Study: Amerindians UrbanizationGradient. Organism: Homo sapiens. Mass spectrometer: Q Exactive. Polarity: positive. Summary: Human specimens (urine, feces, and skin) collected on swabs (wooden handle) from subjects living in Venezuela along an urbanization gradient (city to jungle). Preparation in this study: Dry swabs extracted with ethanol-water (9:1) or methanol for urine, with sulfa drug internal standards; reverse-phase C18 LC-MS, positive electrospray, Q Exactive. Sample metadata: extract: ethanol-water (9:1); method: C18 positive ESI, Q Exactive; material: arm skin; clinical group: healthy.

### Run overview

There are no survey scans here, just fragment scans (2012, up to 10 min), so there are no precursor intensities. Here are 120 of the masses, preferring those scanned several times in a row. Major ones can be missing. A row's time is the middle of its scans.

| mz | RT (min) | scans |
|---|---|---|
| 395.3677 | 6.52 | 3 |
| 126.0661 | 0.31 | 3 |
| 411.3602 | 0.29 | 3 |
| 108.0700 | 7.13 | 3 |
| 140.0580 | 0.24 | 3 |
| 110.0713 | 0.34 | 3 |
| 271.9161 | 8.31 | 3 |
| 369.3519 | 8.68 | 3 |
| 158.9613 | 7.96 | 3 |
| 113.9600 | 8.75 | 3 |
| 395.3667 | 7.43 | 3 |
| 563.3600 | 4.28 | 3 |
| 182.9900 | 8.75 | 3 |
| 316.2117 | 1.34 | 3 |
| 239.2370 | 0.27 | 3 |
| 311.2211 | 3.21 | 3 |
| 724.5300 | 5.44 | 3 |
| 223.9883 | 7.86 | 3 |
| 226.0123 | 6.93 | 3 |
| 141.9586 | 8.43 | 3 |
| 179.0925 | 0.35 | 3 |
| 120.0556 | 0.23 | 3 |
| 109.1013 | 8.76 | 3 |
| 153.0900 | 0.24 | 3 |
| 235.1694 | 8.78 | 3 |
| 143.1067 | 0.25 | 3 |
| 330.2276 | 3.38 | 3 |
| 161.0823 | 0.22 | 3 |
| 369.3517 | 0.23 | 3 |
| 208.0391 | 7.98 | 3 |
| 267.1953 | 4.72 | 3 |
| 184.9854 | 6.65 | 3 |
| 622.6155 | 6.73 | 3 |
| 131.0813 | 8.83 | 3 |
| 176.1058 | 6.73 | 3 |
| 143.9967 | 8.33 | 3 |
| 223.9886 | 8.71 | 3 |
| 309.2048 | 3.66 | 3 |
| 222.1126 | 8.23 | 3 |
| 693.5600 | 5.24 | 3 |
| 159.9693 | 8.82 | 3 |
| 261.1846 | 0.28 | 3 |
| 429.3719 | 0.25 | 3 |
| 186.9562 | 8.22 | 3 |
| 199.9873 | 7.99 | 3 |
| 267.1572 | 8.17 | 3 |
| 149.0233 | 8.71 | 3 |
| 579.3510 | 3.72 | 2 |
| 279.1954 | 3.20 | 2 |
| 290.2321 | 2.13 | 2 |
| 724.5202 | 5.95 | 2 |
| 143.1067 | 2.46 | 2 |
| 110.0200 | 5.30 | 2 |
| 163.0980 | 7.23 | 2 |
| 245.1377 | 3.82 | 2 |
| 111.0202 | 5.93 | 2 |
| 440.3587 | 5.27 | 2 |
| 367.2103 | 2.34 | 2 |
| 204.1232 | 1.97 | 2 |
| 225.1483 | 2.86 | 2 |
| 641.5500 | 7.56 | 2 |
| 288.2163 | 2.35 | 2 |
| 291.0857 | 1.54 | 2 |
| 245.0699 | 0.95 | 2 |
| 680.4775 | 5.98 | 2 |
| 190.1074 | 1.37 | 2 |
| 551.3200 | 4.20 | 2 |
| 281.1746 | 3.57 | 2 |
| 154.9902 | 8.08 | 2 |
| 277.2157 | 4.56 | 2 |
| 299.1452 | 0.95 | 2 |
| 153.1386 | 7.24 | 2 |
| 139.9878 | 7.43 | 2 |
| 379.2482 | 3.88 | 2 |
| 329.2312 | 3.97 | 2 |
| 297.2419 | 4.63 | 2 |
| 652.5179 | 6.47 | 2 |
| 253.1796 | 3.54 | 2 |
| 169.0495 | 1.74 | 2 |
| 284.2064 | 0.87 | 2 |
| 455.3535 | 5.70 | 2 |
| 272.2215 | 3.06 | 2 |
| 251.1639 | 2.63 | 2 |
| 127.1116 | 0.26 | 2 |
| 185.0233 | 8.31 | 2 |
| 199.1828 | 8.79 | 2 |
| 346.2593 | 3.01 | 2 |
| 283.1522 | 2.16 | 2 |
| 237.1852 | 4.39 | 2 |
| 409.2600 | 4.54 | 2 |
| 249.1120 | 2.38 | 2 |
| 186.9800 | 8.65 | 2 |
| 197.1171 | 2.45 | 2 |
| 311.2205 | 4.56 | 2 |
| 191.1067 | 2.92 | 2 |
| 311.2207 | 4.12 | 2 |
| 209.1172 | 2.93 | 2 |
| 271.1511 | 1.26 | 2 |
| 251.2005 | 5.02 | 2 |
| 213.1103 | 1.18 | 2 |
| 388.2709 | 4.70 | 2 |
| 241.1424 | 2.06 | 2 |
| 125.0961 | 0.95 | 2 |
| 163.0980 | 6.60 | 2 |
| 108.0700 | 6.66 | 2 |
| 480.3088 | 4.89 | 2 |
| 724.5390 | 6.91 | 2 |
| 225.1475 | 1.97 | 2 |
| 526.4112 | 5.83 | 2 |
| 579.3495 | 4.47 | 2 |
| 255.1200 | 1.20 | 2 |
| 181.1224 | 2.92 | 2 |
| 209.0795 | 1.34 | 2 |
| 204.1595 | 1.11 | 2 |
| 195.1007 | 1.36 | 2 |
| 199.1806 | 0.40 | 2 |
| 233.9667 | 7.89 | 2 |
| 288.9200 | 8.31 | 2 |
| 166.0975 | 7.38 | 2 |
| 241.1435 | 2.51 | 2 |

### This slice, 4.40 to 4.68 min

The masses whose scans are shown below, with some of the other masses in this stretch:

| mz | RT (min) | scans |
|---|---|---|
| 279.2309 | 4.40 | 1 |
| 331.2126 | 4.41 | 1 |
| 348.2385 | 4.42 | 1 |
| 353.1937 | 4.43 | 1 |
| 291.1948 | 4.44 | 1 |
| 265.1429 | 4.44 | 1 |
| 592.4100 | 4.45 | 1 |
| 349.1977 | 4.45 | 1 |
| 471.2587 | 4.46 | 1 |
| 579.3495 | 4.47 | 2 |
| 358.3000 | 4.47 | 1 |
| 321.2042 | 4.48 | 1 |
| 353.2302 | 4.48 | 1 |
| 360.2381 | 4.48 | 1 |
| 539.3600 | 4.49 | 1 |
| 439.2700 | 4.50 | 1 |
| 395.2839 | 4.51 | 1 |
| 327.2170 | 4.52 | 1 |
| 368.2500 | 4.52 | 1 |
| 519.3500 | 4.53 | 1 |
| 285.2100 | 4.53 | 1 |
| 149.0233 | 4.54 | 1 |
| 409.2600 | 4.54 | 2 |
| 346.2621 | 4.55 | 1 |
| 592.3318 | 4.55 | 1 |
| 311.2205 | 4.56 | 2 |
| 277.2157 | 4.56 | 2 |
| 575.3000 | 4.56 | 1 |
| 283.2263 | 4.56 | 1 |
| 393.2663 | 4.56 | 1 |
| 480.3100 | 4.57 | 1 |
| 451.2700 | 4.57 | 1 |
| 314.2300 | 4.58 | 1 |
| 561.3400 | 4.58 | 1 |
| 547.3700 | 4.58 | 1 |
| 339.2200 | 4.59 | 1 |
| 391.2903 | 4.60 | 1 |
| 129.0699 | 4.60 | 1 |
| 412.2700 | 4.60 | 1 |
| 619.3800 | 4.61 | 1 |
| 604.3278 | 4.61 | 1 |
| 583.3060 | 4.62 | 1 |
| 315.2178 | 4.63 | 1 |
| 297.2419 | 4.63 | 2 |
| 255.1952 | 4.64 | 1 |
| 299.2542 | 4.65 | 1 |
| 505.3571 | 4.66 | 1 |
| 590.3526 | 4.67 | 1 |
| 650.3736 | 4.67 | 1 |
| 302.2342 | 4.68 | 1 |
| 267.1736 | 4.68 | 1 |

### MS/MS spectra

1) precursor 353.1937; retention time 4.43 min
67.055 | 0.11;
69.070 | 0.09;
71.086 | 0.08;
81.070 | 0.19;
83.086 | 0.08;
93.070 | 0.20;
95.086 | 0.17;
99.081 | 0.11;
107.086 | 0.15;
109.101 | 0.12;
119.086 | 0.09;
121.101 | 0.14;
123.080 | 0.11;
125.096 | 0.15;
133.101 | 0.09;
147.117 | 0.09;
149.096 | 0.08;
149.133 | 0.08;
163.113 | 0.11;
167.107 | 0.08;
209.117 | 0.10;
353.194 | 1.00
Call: Ion formula C17H30NaO6+; adduct and structure open. Another ion of the same compound would help confirm this. Estimated probability 0.94.
Fragment ions: m/z 67.055 C5H7+ | m/z 69.070 C5H9+ | m/z 71.086 C5H11+ | m/z 81.070 C6H9+ | m/z 83.086 C6H11+ | m/z 93.070 C7H9+ | m/z 95.086 C7H11+ | m/z 99.081 C6H11O+ | m/z 107.086 C8H11+ | m/z 109.101 C8H13+ | m/z 119.086 C9H11+ | m/z 147.117 C11H15+ | m/z 149.096 C10H13O+ | m/z 149.133 C11H17+ | m/z 163.113 C11H15O+ | m/z 167.107 C10H15O2+ | m/z 209.117 C12H17O3+ | m/z 353.194 precursor

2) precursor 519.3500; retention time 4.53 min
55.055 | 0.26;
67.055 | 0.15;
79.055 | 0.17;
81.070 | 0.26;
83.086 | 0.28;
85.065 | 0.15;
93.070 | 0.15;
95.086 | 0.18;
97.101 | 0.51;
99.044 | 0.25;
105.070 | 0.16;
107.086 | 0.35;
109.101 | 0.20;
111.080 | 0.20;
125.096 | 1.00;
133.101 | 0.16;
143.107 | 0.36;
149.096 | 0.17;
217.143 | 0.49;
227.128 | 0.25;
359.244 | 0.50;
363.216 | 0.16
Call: Tentative composition C27H51O9+.
Fragment ions: m/z 55.055 C4H7+ | m/z 67.055 C5H7+ | m/z 79.055 C6H7+ | m/z 81.070 C6H9+ | m/z 83.086 C6H11+ | m/z 85.065 C5H9O+ | m/z 93.070 C7H9+ | m/z 95.086 C7H11+ | m/z 97.101 C7H13+ | m/z 99.044 C5H7O2+ | m/z 105.070 C8H9+ | m/z 107.086 C8H11+ | m/z 109.101 C8H13+ | m/z 111.080 C7H11O+ | m/z 143.107 C8H15O2+ | m/z 149.096 C10H13O+ | m/z 217.143 C11H21O4+ | m/z 227.128 C12H19O4+ | m/z 359.244 C19H35O6+

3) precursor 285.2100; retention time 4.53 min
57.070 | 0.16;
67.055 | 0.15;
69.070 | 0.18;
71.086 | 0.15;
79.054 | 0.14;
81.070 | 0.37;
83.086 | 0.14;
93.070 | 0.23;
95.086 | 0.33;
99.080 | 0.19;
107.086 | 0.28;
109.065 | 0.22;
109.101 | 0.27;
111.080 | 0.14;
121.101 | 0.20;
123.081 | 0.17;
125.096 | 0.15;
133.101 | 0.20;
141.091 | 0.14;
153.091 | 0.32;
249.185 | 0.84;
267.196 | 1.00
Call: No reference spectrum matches. Formula: undetermined. By mass alone: 109.101 C8H13+, 107.086 C8H11+, 95.086 C7H11+, 93.070 C7H9+, 83.086 C6H11+, 81.070 C6H9+, 79.054 C6H7+, 71.086 C5H11+, 69.070 C5H9+, 67.055 C5H7+, 57.070 C4H9+.

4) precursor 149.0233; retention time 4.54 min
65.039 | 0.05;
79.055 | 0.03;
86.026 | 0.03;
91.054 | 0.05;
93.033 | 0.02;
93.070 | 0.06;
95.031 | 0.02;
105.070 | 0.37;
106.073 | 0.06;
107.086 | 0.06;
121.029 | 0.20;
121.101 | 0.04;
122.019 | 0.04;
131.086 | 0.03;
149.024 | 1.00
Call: Ion formula C8H5O3+; adduct and structure open.

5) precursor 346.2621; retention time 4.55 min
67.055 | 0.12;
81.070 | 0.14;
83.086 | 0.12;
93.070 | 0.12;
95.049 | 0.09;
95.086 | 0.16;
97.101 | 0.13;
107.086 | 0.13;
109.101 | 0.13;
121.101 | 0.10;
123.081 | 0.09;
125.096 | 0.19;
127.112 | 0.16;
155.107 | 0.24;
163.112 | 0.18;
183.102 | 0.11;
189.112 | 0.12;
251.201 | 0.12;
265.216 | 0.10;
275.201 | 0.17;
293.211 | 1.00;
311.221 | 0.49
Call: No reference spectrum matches. Formula: undetermined. By mass alone: 109.101 C8H13+, 107.086 C8H11+, 97.101 C7H13+, 95.086 C7H11+, 95.049 C6H7O+, 93.070 C7H9+, 83.086 C6H11+, 81.070 C6H9+, 67.055 C5H7+.

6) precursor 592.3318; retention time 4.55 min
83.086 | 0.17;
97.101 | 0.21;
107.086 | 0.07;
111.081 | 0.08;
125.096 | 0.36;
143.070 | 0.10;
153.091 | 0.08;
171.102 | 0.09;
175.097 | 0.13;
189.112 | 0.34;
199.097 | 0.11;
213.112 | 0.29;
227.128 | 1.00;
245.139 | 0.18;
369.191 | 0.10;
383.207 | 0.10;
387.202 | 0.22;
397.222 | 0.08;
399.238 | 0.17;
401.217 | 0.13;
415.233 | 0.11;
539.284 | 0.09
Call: Tentative composition C28H50NO12+.
Fragment ions: m/z 83.086 C6H11+ | m/z 97.101 C7H13+ | m/z 107.086 C8H11+ | m/z 111.081 C7H11O+ | m/z 143.070 C7H11O3+ | m/z 153.091 C9H13O2+ | m/z 171.102 C9H15O3+ | m/z 175.097 C8H15O4+ | m/z 189.112 C9H17O4+ | m/z 199.097 C10H15O4+ | m/z 213.112 C11H17O4+ | m/z 227.128 C12H19O4+ | m/z 245.139 C12H21O5+ | m/z 369.191 C19H29O7+ | m/z 383.207 C20H31O7+ | m/z 387.202 C19H31O8+ | m/z 397.222 C21H33O7+ | m/z 399.238 C21H35O7+ | m/z 401.217 C20H33O8+ | m/z 415.233 C21H35O8+ | m/z 539.284 C28H43O10+

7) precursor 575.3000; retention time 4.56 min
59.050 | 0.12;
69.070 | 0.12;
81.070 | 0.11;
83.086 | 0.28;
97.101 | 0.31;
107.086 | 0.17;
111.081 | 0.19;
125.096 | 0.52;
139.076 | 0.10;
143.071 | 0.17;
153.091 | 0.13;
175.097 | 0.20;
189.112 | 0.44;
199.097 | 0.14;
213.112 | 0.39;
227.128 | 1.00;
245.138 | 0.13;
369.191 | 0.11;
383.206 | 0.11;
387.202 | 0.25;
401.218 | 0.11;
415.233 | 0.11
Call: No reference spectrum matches. Formula: undetermined. By mass alone: 143.071 C7H11O3+, 107.086 C8H11+, 97.101 C7H13+, 83.086 C6H11+, 81.070 C6H9+, 69.070 C5H9+, 59.050 C3H7O+.

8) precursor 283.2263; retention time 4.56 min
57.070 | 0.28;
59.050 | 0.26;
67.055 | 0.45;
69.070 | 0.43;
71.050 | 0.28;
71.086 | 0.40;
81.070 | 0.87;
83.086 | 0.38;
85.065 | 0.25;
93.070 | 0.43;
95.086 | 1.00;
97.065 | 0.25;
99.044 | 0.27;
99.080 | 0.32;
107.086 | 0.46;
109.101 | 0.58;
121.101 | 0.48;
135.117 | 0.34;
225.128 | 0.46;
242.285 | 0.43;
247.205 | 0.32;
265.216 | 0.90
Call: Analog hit: 8-hydroxy-8-(3-octyloxiran-2-yl)octanoic acid | CCCCCCCCC1OC1C(O)CCCCCCC(=O)O | [M+H-H2O]+ | delta -14.0157 | -CH2. That gives C17H31O3+. The link is tentative.
Fragment ions: m/z 57.070 C4H9+ | m/z 67.055 C5H7+ | m/z 69.070 C5H9+ | m/z 71.050 C4H7O+ | m/z 71.086 C5H11+ | m/z 81.070 C6H9+ | m/z 83.086 C6H11+ | m/z 85.065 C5H9O+ | m/z 93.070 C7H9+ | m/z 95.086 C7H11+ | m/z 97.065 C6H9O+ | m/z 107.086 C8H11+ | m/z 109.101 C8H13+ | m/z 135.117 C10H15+ | m/z 247.205 C17H27O+ | m/z 265.216 C17H29O2+

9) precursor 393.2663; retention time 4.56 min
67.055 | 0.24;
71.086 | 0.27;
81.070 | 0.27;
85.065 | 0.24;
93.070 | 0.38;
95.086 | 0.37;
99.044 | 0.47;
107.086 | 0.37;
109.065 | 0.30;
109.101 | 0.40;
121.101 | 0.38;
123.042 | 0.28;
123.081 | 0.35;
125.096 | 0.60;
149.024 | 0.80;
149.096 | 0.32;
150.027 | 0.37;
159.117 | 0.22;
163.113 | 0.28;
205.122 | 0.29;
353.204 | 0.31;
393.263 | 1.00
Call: Tentative composition C23H37O5+. Estimated probability 0.78.
Fragment ions: m/z 67.055 C5H7+ | m/z 71.086 C5H11+ | m/z 81.070 C6H9+ | m/z 85.065 C5H9O+ | m/z 93.070 C7H9+ | m/z 95.086 C7H11+ | m/z 99.044 C5H7O2+ | m/z 107.086 C8H11+ | m/z 109.065 C7H9O+ | m/z 109.101 C8H13+ | m/z 149.024 C8H5O3+ | m/z 149.096 C10H13O+ | m/z 159.117 C12H15+ | m/z 163.113 C11H15O+ | m/z 205.122 C13H17O2+ | m/z 393.263 precursor

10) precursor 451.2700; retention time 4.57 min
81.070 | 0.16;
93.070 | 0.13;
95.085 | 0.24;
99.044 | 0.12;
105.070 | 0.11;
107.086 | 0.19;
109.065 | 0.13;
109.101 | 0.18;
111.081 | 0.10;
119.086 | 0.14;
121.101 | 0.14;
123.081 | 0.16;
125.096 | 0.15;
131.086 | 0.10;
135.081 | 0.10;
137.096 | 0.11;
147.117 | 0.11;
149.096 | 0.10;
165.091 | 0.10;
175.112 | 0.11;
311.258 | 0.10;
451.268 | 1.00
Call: Ion formula C25H39O7+; adduct and structure open. Estimated probability 0.93.
Fragment ions: m/z 81.070 C6H9+ | m/z 93.070 C7H9+ | m/z 95.085 C7H11+ | m/z 99.044 C5H7O2+ | m/z 105.070 C8H9+ | m/z 107.086 C8H11+ | m/z 109.065 C7H9O+ | m/z 109.101 C8H13+ | m/z 111.081 C7H11O+ | m/z 119.086 C9H11+ | m/z 131.086 C10H11+ | m/z 135.081 C9H11O+ | m/z 137.096 C9H13O+ | m/z 147.117 C11H15+ | m/z 149.096 C10H13O+ | m/z 165.091 C10H13O2+ | m/z 175.112 C12H15O+ | m/z 311.258 C19H35O3+ | m/z 451.268 precursor

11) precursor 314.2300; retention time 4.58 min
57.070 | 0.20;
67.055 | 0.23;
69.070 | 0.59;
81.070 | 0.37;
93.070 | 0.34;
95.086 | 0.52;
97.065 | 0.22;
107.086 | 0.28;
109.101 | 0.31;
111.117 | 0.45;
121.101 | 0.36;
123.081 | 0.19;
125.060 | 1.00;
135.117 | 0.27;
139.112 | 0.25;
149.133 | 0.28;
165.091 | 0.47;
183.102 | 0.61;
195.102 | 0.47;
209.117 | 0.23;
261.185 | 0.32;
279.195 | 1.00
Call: Tentative composition C17H32NO4+. Estimated probability 0.71.
Fragment ions: m/z 57.070 C4H9+ | m/z 67.055 C5H7+ | m/z 69.070 C5H9+ | m/z 81.070 C6H9+ | m/z 93.070 C7H9+ | m/z 95.086 C7H11+ | m/z 97.065 C6H9O+ | m/z 107.086 C8H11+ | m/z 109.101 C8H13+ | m/z 111.117 C8H15+ | m/z 125.060 C7H9O2+ | m/z 135.117 C10H15+ | m/z 139.112 C9H15O+ | m/z 149.133 C11H17+ | m/z 165.091 C10H13O2+ | m/z 183.102 C10H15O3+ | m/z 261.185 C17H25O2+ | m/z 279.195 C17H27O3+

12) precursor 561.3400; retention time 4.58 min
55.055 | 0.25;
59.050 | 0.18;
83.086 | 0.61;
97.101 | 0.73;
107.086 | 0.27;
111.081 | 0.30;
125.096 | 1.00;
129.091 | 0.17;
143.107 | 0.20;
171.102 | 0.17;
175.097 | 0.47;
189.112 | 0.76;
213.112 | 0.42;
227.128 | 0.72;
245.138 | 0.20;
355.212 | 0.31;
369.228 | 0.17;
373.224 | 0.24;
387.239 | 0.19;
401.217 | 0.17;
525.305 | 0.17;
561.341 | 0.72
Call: Tentative composition C30H50NaO8+. Another ion of the same compound would help confirm this. Estimated probability 0.72.
Fragment ions: m/z 55.055 C4H7+ | m/z 59.050 C3H7O+ | m/z 83.086 C6H11+ | m/z 97.101 C7H13+ | m/z 107.086 C8H11+ | m/z 111.081 C7H11O+ | m/z 129.091 C7H13O2+ | m/z 143.107 C8H15O2+ | m/z 171.102 C9H15O3+ | m/z 175.097 C8H15O4+ | m/z 189.112 C9H17O4+ | m/z 213.112 C11H17O4+ | m/z 227.128 C12H19O4+ | m/z 245.138 C12H21O5+ | m/z 355.212 C19H31O6+ | m/z 369.228 C20H33O6+ | m/z 373.224 C19H33O7+ | m/z 387.239 C20H35O7+ | m/z 561.341 precursor

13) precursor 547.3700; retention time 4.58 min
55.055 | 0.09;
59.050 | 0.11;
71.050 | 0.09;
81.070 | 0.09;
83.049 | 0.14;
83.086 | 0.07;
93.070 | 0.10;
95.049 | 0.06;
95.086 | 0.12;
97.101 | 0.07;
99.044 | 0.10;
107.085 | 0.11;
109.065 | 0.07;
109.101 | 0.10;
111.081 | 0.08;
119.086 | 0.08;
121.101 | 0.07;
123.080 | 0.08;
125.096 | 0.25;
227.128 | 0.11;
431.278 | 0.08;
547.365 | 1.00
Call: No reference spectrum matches. Formula: undetermined. By mass alone: 119.086 C9H11+, 111.081 C7H11O+, 109.101 C8H13+, 107.085 C8H11+, 99.044 C5H7O2+, 97.101 C7H13+, 95.086 C7H11+, 95.049 C6H7O+, 93.070 C7H9+, 83.086 C6H11+, 83.049 C5H7O+, 81.070 C6H9+, 71.050 C4H7O+, 59.050 C3H7O+, 55.055 C4H7+.

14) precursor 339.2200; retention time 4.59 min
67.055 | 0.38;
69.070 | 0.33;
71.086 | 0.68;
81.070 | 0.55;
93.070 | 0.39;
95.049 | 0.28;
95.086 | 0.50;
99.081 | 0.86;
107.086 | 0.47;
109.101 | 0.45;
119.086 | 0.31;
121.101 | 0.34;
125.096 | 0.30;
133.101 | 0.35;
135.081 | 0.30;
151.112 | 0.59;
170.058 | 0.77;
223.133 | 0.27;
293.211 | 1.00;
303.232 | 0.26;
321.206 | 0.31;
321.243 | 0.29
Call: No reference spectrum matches. Formula: undetermined. By mass alone: 151.112 C10H15O+, 135.081 C9H11O+, 119.086 C9H11+, 109.101 C8H13+, 107.086 C8H11+, 99.081 C6H11O+, 95.086 C7H11+, 95.049 C6H7O+, 93.070 C7H9+, 81.070 C6H9+, 71.086 C5H11+, 69.070 C5H9+, 67.055 C5H7+.

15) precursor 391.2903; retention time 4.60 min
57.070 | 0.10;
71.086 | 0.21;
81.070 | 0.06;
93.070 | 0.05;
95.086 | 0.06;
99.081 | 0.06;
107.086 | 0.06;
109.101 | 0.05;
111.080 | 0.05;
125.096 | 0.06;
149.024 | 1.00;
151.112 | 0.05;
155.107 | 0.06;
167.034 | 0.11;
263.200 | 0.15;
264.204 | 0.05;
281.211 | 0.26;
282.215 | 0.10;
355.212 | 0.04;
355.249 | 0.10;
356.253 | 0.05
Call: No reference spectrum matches. Formula: undetermined. By mass alone: 151.112 C10H15O+, 107.086 C8H11+, 95.086 C7H11+, 81.070 C6H9+, 71.086 C5H11+, 57.070 C4H9+.

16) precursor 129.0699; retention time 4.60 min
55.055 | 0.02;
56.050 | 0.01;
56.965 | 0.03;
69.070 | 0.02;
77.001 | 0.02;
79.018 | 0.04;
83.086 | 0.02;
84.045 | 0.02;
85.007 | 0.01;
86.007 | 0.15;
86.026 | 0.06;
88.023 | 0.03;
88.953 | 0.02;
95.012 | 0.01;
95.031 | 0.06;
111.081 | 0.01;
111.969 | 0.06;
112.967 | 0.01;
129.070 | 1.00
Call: Tentative composition C10H9+.

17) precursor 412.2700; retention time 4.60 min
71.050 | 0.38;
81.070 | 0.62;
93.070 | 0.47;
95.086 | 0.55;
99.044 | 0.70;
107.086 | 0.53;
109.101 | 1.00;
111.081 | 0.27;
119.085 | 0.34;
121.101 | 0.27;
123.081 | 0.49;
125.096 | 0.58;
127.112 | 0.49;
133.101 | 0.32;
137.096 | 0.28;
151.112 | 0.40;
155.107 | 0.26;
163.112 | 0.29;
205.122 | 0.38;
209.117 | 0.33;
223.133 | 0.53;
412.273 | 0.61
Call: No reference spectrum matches. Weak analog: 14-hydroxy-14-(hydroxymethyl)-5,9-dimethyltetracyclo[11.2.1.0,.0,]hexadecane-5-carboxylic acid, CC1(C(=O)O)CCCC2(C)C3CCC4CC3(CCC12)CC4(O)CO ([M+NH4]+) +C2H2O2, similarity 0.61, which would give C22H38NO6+. Ranked ion formulas (unconfirmed): C22H38NO6+ 0.82. If C22H38NO6+: assigned ions: 223.133 C13H19O3+, 209.117 C12H17O3+, 205.122 C13H17O2+, 163.112 C11H15O+, 155.107 C9H15O2+, 151.112 C10H15O+, 137.096 C9H13O+, 127.112 C8H15O+, 119.085 C9H11+, 111.081 C7H11O+, 109.101 C8H13+, 107.086 C8H11+, 99.044 C5H7O2+, 95.086 C7H11+, 93.070 C7H9+, 81.070 C6H9+, 71.050 C4H7O+.

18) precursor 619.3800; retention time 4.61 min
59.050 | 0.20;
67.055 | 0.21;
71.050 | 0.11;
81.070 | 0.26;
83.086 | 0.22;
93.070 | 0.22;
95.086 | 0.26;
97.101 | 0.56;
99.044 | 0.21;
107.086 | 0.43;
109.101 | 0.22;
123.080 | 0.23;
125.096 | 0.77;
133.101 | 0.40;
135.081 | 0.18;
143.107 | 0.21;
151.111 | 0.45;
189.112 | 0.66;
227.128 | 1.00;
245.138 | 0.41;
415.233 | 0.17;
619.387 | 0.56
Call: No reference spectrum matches. Ranked ion formulas (unconfirmed): C30H55N2O11+ 0.14. By mass alone: 143.107 C8H15O2+, 135.081 C9H11O+, 109.101 C8H13+, 107.086 C8H11+, 99.044 C5H7O2+, 97.101 C7H13+, 95.086 C7H11+, 93.070 C7H9+, 83.086 C6H11+, 81.070 C6H9+, 71.050 C4H7O+, 67.055 C5H7+, 59.050 C3H7O+.

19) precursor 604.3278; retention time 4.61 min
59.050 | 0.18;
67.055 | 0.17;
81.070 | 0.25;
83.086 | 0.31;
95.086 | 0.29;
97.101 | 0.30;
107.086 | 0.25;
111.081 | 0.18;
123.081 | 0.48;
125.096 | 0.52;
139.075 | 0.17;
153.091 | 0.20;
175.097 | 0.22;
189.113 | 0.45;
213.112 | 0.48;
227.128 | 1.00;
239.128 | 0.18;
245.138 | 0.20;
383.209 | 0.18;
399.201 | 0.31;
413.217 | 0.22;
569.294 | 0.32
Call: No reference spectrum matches. Ranked ion formulas (unconfirmed): C31H51NNaO7S+ 0.09. By mass alone: 111.081 C7H11O+, 107.086 C8H11+, 97.101 C7H13+, 95.086 C7H11+, 83.086 C6H11+, 81.070 C6H9+, 67.055 C5H7+, 59.050 C3H7O+.

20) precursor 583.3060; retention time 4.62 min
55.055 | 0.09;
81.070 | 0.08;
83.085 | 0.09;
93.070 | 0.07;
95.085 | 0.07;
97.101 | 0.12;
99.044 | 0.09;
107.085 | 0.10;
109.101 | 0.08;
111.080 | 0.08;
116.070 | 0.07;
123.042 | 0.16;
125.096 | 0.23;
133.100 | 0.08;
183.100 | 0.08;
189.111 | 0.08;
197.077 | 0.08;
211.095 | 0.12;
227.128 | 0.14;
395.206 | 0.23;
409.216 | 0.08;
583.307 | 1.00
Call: Tentative composition C28H48NaO11+. Estimated probability 0.57.
Fragment ions: m/z 55.055 C4H7+ | m/z 81.070 C6H9+ | m/z 83.085 C6H11+ | m/z 93.070 C7H9+ | m/z 95.085 C7H11+ | m/z 97.101 C7H13+ | m/z 99.044 C5H7O2+ | m/z 107.085 C8H11+ | m/z 109.101 C8H13+ | m/z 111.080 C7H11O+ | m/z 123.042 C5H8NaO2+ | m/z 183.100 C8H16NaO3+ | m/z 211.095 C9H16NaO4+ | m/z 227.128 C12H19O4+ | m/z 583.307 precursor

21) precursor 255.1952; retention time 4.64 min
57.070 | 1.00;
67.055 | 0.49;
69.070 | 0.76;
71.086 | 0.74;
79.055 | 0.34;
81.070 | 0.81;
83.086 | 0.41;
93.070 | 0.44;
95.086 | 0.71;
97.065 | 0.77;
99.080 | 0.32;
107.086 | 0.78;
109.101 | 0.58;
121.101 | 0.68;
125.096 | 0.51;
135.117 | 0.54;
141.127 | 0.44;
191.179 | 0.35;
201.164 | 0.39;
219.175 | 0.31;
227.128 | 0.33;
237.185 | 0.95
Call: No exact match. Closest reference: 8-hydroxy-8-(3-octyloxiran-2-yl)octanoic acid, CCCCCCCCC1OC1C(O)CCCCCCC(=O)O ([M+H-H2O]+ 297.2424), shifted by -42.0470 (-C3H6). Ion formula C15H27O3+. The formula is firmer than the structure.
Fragment ions: m/z 57.070 C4H9+ | m/z 67.055 C5H7+ | m/z 69.070 C5H9+ | m/z 71.086 C5H11+ | m/z 79.055 C6H7+ | m/z 81.070 C6H9+ | m/z 83.086 C6H11+ | m/z 93.070 C7H9+ | m/z 95.086 C7H11+ | m/z 97.065 C6H9O+ | m/z 99.080 C6H11O+ | m/z 107.086 C8H11+ | m/z 109.101 C8H13+ | m/z 135.117 C10H15+ | m/z 141.127 C9H17O+ | m/z 191.179 C14H23+ | m/z 201.164 C15H21+ | m/z 219.175 C15H23O+ | m/z 237.185 C15H25O2+

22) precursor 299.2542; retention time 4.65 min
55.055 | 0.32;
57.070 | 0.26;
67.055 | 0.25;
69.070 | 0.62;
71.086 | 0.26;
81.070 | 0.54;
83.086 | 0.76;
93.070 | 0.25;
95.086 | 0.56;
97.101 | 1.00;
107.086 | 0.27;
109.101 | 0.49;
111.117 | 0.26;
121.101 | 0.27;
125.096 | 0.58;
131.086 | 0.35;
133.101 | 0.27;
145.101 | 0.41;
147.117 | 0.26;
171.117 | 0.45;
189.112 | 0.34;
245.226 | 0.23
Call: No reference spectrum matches. Formula: undetermined. By mass alone: 97.101 C7H13+, 95.086 C7H11+, 93.070 C7H9+, 83.086 C6H11+, 81.070 C6H9+, 71.086 C5H11+, 69.070 C5H9+, 67.055 C5H7+, 57.070 C4H9+, 55.055 C4H7+.

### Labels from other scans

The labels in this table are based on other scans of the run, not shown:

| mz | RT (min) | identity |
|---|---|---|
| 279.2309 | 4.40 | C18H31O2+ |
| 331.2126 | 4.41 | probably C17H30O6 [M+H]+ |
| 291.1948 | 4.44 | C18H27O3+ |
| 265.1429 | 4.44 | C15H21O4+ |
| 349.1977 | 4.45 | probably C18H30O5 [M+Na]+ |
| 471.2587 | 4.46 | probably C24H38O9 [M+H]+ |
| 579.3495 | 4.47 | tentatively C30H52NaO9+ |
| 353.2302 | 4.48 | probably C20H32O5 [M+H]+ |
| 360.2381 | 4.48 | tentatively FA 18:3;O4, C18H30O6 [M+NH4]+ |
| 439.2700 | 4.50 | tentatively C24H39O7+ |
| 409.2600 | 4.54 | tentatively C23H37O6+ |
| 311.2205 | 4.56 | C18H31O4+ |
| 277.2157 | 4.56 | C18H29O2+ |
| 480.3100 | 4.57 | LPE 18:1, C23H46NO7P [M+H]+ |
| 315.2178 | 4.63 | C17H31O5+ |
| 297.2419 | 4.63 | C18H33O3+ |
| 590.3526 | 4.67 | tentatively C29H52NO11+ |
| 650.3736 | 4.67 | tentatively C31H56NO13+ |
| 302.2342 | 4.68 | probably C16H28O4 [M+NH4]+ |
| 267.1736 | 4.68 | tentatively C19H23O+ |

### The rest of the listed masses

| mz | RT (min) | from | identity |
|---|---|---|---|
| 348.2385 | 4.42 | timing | probably [M+NH4]+ of the molecule that gives 331.2126 (C17H30O6) |
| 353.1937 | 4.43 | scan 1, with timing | probably [M+Na]+ of the molecule that gives 331.2126 (C17H30O6) |
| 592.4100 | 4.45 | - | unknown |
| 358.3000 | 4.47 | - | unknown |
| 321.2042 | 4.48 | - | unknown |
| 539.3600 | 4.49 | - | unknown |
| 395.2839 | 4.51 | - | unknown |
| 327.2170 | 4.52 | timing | probably [M+H]+ of the molecule that gives 349.1977 (C18H30O5) |
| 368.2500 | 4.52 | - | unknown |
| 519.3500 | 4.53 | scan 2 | tentatively C27H51O9+ |
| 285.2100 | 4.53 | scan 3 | unknown |
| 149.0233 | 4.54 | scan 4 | probably C8H5O3+ |
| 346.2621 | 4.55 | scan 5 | unknown |
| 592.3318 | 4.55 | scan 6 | tentatively C28H50NO12+ |
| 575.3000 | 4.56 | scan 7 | unknown |
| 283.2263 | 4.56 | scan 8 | C17H31O3+ |
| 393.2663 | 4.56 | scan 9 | tentatively C23H37O5+ |
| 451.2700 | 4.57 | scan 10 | C25H39O7+ |
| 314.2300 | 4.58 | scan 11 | tentatively C17H32NO4+ |
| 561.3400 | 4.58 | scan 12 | tentatively C30H50NaO8+ |
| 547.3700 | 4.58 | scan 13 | unknown |
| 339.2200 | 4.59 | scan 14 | unknown |
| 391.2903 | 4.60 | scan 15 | unknown |
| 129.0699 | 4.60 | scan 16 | tentatively C10H9+ |
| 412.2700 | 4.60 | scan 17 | unknown |
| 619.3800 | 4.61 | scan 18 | unknown |
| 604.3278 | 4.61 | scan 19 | unknown |
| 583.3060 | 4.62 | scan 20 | tentatively C28H48NaO11+ |
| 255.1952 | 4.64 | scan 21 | C15H27O3+ |
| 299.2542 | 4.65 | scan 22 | unknown |
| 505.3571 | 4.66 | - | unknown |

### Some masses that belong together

- At 4.41 min, 3 masses probably come from one molecule, C17H30O6: 331.2126 [M+H]+, 353.1937 [M+Na]+ and 348.2385 [M+NH4]+.
- At 4.45 min, 2 masses probably come from one molecule, C18H30O5: 349.1977 [M+Na]+ and 327.2170 [M+H]+.